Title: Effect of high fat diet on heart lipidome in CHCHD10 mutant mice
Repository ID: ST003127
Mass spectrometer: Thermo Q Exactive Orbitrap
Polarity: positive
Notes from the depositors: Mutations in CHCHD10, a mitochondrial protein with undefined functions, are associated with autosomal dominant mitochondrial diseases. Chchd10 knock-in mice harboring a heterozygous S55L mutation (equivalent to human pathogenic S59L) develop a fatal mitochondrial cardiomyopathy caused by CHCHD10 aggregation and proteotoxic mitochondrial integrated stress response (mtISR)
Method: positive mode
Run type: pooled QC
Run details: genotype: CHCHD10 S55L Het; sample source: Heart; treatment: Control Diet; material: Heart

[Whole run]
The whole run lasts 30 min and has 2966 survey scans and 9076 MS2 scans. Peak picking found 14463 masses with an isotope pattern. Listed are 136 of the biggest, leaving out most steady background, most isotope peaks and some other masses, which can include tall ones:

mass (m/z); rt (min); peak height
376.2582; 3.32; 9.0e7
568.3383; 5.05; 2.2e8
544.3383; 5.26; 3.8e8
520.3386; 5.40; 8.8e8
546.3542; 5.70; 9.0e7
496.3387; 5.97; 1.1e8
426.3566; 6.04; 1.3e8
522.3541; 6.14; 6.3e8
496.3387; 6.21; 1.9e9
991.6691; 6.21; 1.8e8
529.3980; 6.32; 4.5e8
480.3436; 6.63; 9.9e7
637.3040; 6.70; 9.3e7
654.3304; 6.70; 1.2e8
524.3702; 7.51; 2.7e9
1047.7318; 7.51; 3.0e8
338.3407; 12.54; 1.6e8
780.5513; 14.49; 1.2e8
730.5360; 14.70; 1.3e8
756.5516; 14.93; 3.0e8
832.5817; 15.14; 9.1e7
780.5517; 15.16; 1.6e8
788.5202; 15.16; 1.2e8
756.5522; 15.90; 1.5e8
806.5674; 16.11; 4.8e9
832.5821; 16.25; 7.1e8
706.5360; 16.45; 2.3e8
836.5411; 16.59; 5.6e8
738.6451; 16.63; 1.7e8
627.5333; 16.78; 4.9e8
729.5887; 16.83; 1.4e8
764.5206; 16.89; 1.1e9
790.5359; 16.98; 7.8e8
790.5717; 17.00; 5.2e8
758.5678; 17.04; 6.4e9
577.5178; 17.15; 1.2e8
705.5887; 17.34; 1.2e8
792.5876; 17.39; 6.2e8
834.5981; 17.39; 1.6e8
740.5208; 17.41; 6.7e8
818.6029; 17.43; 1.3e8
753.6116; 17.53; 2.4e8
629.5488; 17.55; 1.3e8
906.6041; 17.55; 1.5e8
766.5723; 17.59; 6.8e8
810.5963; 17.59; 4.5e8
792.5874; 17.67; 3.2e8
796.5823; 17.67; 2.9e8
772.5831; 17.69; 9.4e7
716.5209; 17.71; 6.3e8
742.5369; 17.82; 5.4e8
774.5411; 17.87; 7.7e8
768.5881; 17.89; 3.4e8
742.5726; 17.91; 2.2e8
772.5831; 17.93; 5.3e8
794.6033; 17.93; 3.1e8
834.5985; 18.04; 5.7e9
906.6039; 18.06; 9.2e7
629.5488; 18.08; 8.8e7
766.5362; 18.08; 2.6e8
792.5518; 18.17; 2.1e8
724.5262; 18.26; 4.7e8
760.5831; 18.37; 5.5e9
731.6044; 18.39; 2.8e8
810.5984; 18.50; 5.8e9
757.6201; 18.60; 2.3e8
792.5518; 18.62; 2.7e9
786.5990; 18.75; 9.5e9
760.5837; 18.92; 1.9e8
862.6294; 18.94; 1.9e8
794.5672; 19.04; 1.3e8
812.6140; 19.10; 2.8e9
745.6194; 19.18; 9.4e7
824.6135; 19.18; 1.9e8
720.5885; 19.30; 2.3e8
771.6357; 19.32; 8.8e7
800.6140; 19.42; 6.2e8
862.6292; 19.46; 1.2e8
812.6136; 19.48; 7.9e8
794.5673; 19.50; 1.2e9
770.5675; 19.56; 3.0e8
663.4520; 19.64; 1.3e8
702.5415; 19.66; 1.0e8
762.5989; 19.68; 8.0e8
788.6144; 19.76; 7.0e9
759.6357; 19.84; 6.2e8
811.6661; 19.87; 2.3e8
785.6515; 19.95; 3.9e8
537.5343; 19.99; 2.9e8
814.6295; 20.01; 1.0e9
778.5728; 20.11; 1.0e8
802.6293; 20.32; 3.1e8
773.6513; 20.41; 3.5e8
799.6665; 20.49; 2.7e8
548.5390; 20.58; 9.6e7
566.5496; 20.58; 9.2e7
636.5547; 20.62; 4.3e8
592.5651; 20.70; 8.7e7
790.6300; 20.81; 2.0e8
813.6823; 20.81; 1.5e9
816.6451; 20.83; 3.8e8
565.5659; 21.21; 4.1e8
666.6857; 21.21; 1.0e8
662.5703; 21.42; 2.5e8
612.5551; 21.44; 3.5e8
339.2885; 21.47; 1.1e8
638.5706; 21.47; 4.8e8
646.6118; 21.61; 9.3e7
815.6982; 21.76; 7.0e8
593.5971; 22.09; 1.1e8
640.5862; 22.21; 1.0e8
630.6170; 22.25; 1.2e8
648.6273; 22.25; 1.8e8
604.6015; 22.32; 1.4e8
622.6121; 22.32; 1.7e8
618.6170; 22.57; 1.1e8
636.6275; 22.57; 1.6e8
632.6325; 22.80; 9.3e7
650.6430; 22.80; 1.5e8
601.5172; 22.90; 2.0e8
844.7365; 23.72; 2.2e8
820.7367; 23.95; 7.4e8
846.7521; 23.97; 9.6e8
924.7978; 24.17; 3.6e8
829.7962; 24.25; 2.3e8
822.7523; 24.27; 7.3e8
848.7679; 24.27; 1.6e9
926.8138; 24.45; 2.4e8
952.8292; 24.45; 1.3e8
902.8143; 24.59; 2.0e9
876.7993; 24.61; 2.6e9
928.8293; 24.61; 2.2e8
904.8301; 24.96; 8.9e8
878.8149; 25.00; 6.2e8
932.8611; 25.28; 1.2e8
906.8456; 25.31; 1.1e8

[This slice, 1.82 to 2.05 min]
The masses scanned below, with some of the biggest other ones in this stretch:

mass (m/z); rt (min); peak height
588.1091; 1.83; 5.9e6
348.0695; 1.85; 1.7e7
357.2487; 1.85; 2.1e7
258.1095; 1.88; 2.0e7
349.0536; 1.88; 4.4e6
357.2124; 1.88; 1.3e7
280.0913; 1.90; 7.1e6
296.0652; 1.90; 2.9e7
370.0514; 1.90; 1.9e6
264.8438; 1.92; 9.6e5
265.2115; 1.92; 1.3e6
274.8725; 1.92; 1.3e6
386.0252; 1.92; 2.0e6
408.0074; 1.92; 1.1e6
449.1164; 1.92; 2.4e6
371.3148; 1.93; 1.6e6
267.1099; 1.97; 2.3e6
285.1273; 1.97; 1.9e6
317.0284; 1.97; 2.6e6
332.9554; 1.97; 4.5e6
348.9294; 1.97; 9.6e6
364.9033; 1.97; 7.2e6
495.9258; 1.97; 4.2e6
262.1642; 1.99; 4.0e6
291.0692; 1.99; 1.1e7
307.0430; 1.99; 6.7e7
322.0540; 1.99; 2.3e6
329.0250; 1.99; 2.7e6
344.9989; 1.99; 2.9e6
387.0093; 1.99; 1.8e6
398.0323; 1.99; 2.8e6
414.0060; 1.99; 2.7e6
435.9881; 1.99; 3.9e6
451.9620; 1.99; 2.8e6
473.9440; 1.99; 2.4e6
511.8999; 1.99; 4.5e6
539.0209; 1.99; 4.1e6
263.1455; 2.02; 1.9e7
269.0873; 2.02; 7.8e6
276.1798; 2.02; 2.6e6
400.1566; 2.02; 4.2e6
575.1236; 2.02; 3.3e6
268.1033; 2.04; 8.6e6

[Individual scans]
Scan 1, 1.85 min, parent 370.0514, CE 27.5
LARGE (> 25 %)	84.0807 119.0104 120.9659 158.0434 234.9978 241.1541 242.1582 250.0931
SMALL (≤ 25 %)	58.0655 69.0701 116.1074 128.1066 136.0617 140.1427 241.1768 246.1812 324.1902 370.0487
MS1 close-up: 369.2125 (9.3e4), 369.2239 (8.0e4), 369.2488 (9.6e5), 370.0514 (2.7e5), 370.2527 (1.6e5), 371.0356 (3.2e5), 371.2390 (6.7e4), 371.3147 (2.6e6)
Tentatively adenosine 5'-monophosphate, Nc1ncnc2c1ncn2C1OC(COP(=O)(O)O)C(O)C1O or a related isomer (C10H14N5O7P, [M+Na]+). Class: Purine nucleotides.
Chance of each structure for C10H14N5O7P [M+Na]+:
- adenosine 5'-monophosphate, Nc1ncnc2c1ncn2C1OC(COP(=O)(O)O)C(O)C1O, p=25%
- 3'-AMP, Nc1ncnc2c1ncn2C1OC(CO)C(OP(=O)(O)O)C1O, p=4%
- Alpha-adenosine monophosphate, Nc1ncnc2ncn(C3OC(COP(=O)(O)O)C(O)C3O)c12, p=3%
- something else, p=68%
Assigned peaks:
- 58.0655: C3H8N+
- 69.0701: C5H9+
- 84.0807: C5H10N+
- 119.0104: C5H4NaO2+
- 128.1066: C7H14NO+
- 136.0617: C5H6N5+
- 158.0434: C5H5N5Na+
- 370.0487: precursor

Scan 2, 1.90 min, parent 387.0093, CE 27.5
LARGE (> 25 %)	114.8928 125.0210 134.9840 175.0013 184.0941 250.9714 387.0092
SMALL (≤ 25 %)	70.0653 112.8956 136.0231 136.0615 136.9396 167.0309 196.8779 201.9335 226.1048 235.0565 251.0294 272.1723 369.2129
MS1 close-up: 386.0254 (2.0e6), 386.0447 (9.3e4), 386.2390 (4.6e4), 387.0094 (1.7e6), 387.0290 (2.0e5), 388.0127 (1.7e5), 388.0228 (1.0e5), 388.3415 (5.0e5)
Tentatively Inosine-5'-monophosphate, O=c1nc[nH]c2c1ncn2C1OC(COP(=O)(O)O)C(O)C1O (C10H13N4O8P, [M+K]+).
Chance of each structure for C10H13N4O8P [M+K]+:
- Inosine-5'-monophosphate, O=c1nc[nH]c2c1ncn2C1OC(COP(=O)(O)O)C(O)C1O, p=56%
- something else, p=44%
Assigned peaks:
- 70.0653: C4H8N+
- 125.0210: C4H3N3O2+•
- 136.0231: C3H6NO5+
- 250.9714: C5H9KO7P+ (loss of C5H4N4O)
- 387.0092: precursor

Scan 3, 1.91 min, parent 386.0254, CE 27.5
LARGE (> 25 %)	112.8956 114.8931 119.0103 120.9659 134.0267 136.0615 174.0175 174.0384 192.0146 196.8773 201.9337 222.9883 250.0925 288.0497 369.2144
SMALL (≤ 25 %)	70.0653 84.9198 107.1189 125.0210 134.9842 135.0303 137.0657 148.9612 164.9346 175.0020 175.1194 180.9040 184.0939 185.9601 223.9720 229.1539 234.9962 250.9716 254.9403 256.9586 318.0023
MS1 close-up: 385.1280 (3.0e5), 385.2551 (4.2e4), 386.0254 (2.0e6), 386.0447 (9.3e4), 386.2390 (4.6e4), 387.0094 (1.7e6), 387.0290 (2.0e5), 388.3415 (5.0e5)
Comes out with scan 1, and together they fit one molecule, C10H14N5O7P, as [M+Na]+ there and [M+K]+ here. Likely adenosine 5'-monophosphate, Nc1ncnc2c1ncn2C1OC(COP(=O)(O)O)C(O)C1O or a close isomer (C10H14N5O7P, [M+K]+).
Chance of each structure for C10H14N5O7P [M+K]+:
- adenosine 5'-monophosphate, Nc1ncnc2c1ncn2C1OC(COP(=O)(O)O)C(O)C1O, p=40%
- something else, p=60%
Assigned peaks:
- 70.0653: C4H8N+
- 136.0615: C5H6N5+
- 164.9346: CH3KO5P+
- 222.9883: C3H9KN2O5P+ (loss of C7H5N3O2)
- 223.9720: C3H8KNO6P+ (loss of C7H6N4O)
- 250.9716: C5H9KO7P+ (loss of C5H5N5)
- 288.0497: C10H11KN5O3+ (loss of H3PO4)

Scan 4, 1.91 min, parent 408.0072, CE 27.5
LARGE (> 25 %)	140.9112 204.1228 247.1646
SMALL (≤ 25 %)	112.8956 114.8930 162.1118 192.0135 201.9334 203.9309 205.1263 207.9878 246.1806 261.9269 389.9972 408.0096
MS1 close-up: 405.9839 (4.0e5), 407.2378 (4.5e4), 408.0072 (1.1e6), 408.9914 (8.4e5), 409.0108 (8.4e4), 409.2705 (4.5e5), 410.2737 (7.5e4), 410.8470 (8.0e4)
Tentative composition C10H13KN5NaO7P+. This ion alone may not settle the call. Some main peaks are unassigned, so the spectrum may be mixed.

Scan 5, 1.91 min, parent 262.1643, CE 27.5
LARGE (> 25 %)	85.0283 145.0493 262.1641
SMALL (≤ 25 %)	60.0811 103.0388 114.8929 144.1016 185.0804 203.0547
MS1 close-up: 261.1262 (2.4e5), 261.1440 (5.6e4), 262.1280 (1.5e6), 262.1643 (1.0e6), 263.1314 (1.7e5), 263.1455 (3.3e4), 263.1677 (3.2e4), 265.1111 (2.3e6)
A weak lead: CAR 5:0;O, C12H23NO5, [M+H]+. The spectrum may be mixed.
Assigned peaks:
- 60.0811: C3H10N+
- 85.0283: C4H5O2+ (loss of C8H19NO3)
- 103.0388: C4H7O3+ (loss of C8H17NO2)
- 144.1016: C7H14NO2+ (loss of C5H10O3)
- 145.0493: C6H9O4+ (loss of C6H15NO)
- 185.0804: C9H13O4+
- 262.1641: precursor

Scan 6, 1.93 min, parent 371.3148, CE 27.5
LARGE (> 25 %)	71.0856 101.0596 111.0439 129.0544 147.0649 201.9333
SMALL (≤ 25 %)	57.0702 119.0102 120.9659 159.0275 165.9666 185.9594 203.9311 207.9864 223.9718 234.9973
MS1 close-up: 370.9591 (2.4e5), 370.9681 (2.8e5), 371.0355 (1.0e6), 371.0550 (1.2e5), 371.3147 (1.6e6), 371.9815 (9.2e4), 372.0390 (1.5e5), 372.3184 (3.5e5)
Likely Di(2-ethylhexyl) adipate, CCCCC(CC)COC(=O)CCCCC(=O)OCC(CC)CCCC (C22H42O4, [M+H]+). Class: Fatty Acyls. The spectrum may be mixed.
Chance of each structure for C22H42O4 [M+H]+:
- Di(2-ethylhexyl) adipate, CCCCC(CC)COC(=O)CCCCC(=O)OCC(CC)CCCC, p=85%
- something else, p=15%
Assigned peaks:
- 57.0702: C4H9+ (piece *CCCC)
- 71.0856: C5H11+
- 101.0596: C5H9O2+
- 111.0439: C6H7O2+
- 129.0544: C6H9O3+
- 147.0649: C6H11O4+

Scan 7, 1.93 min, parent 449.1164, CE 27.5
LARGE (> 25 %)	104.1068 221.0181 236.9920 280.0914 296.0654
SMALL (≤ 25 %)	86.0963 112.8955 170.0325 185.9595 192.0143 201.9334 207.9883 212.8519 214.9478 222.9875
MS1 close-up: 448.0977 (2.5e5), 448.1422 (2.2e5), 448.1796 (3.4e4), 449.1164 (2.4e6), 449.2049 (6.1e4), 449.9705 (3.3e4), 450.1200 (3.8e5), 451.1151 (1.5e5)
Fragments with one fitting formula: 104.1068 C5H14NO+, 86.0963 C5H12N+. Possible markers: 104.1068 (choline).

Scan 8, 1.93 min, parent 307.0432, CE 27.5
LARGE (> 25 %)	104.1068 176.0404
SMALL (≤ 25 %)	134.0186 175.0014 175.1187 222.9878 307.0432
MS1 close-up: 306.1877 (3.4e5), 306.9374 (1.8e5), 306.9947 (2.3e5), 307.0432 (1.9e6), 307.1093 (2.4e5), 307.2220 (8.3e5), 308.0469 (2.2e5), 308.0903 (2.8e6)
Composition C10H12KN4O5+; not identified further. This ion alone may not settle the call.

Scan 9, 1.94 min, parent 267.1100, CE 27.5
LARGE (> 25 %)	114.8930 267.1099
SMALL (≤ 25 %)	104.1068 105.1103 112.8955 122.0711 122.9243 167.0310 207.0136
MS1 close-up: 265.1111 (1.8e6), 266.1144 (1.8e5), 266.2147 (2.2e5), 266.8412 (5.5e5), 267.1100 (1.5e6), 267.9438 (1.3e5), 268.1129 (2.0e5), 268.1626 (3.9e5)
Fragments with one fitting formula: 122.0711 C6H8N3+, 104.1068 C5H14NO+.

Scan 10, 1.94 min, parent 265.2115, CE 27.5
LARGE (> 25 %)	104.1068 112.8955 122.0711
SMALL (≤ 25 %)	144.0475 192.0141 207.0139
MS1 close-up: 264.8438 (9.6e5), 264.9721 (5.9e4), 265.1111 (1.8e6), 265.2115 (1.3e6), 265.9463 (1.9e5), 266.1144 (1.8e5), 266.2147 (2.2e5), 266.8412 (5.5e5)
Fragments with one fitting formula: 122.0711 C6H8N3+, 104.1068 C5H14NO+. Possible markers: 104.1068 (choline). The spectrum may be mixed.

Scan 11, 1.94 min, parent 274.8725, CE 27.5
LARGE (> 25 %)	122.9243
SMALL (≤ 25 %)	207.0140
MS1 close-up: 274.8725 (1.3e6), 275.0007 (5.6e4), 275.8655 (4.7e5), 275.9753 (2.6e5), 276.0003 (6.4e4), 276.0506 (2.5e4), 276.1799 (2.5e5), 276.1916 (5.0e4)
Likely inorganic or metal-containing ion. This scan alone may not settle the call.

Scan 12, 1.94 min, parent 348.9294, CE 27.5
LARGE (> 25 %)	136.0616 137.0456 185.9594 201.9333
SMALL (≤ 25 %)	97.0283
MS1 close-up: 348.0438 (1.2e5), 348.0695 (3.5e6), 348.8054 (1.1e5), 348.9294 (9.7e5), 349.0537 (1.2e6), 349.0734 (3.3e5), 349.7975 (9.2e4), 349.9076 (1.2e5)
Fragments with one fitting formula: 137.0456 C5H5N4O+, 136.0616 C5H6N5+, 97.0283 C5H5O2+. Possible markers: 136.0616 (protonated adenine). The spectrum may be mixed.

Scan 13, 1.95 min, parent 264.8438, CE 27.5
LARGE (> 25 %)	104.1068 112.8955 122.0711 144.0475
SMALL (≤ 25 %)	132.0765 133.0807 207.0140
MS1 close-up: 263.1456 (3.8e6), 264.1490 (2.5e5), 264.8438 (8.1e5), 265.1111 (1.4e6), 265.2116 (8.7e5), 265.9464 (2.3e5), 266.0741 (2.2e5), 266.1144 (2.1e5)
No annotation. The spectrum may be mixed.

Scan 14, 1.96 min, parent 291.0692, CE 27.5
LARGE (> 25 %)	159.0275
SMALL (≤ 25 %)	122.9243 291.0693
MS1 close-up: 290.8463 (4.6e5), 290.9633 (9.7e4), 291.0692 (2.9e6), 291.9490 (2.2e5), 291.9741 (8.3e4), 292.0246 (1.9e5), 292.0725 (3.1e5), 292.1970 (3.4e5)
Appears at about the same time as scan 8, and together they fit one molecule, C10H12N4O5, as [M+K]+ there and [M+Na]+ here. Tentatively Inosine, O=c1nc[nH]c2c1ncn2C1OC(CO)C(O)C1O or a related isomer (C10H12N4O5, [M+Na]+).
Chance of each structure for C10H12N4O5 [M+Na]+:
- Inosine, O=c1nc[nH]c2c1ncn2C1OC(CO)C(O)C1O, p=41%
- Allopurinol riboside, OCC1OC(n2ncc3c(O)ncnc32)C(O)C1O, p=3%
- something else, p=56%
Assigned peaks:
- 159.0275: C5H4N4NaO+ (loss of C5H8O4)
- 291.0693: precursor

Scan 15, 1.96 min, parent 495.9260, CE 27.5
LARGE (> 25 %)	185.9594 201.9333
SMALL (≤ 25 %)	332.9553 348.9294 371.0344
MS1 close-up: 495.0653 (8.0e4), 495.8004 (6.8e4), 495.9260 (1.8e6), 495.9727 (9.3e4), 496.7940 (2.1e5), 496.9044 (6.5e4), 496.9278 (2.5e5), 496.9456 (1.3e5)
Likely inorganic or metal-containing ion.

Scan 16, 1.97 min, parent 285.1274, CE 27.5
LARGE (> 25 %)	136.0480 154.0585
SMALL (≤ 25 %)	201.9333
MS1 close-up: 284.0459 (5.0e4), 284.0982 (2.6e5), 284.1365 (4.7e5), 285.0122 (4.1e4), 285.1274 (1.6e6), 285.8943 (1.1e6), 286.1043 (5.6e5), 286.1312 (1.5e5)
Composition C8H18N6NaO4+; not identified further. This ion alone may not settle the call.
Assigned peaks:
- 136.0480: C4H7N3NaO+ (loss of C4H11N3O3)
- 154.0585: C4H9N3NaO2+ (loss of C4H9N3O2)

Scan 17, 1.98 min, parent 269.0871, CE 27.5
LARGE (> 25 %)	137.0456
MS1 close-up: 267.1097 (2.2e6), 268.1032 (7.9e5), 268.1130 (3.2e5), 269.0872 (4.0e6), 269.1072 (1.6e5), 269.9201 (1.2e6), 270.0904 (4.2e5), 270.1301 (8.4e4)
Comes out with scan 14, and the two masses fit one molecule, C10H12N4O5, as [M+Na]+ there and [M+H]+ here. [M+H]+ of C10H12N4O5: Inosine, O=c1nc[nH]c2c1ncn2C1OC(CO)C(O)C1O. Class: Purine nucleosides.
Chance of each structure for C10H12N4O5 [M+H]+:
- Inosine, O=c1nc[nH]c2c1ncn2C1OC(CO)C(O)C1O, p=90%
- something else, p=10%
Assigned peaks:
- 137.0456: C5H5N4O+ (piece *n1cnc2c(=O)nc[nH]c21)

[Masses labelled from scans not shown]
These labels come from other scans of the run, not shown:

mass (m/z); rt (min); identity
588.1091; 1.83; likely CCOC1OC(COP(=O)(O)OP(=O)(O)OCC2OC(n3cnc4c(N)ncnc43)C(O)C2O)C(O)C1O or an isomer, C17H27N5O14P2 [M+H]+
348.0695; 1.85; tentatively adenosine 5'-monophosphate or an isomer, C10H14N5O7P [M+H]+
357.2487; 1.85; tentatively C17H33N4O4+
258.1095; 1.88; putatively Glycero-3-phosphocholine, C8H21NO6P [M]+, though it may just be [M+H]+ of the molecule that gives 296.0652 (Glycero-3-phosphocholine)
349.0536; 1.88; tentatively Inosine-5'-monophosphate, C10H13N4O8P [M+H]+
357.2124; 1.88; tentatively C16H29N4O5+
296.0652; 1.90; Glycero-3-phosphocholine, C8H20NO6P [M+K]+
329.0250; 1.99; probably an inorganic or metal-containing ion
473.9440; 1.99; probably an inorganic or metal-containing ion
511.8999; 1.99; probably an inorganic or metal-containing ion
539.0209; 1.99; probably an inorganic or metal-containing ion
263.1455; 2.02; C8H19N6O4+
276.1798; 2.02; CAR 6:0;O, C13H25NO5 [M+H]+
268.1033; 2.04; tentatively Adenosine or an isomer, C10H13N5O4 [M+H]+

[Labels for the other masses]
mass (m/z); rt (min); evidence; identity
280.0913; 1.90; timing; probably [M+Na]+ of the molecule that gives 296.0652 (Glycero-3-phosphocholine)
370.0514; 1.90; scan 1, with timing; probably [M+Na]+ of the molecule that gives 386.0252 (likely adenosine 5'-monophosphate or an isomer)
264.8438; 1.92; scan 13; unassigned
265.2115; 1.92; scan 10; unassigned
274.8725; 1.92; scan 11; probably an inorganic or metal-containing ion
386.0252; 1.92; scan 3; likely adenosine 5'-monophosphate or an isomer, C10H14N5O7P [M+K]+
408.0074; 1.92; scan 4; tentatively C10H13KN5NaO7P+ (the spectrum may be mixed)
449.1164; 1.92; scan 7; unassigned
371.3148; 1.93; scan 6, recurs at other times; likely Di(2-ethylhexyl) adipate, C22H42O4 [M+H]+ (the spectrum may be mixed), usually a lab contaminant (perhaps background, or a peak's tail)
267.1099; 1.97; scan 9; unassigned
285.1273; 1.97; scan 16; probably C8H18N6NaO4+
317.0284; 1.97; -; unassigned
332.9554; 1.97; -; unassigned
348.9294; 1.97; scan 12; unassigned
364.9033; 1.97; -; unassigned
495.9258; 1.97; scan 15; probably an inorganic or metal-containing ion
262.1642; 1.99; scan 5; tentatively CAR 5:0;O, C12H23NO5 [M+H]+ (the spectrum may be mixed)
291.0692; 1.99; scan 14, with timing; probably [M+Na]+ of the molecule that gives 269.0873 (Inosine)
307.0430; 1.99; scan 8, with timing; probably [M+K]+ of the molecule that gives 269.0873 (Inosine)
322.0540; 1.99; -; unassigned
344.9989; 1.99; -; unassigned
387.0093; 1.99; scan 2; tentatively Inosine-5'-monophosphate, C10H13N4O8P [M+K]+
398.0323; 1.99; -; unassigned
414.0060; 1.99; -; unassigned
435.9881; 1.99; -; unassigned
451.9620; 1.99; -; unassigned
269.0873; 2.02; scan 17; Inosine, C10H12N4O5 [M+H]+
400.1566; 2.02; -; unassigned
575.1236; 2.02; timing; probably [2M+K]+ of the molecule that gives 269.0873 (Inosine)

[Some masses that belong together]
- At 1.90 min, 2 masses probably come from one molecule, Glycero-3-phosphocholine (C8H20NO6P): 296.0652 [M+K]+ and 280.0913 [M+Na]+.
- At 1.92 min, 2 masses probably come from one molecule, likely adenosine 5'-monophosphate or an isomer (C10H14N5O7P): 386.0252 [M+K]+ and 370.0514 [M+Na]+.
- At 2.02 min, 4 masses probably come from one molecule, Inosine (C10H12N4O5): 269.0873 [M+H]+, 291.0692 [M+Na]+, 307.0430 [M+K]+ and 575.1236 [2M+K]+.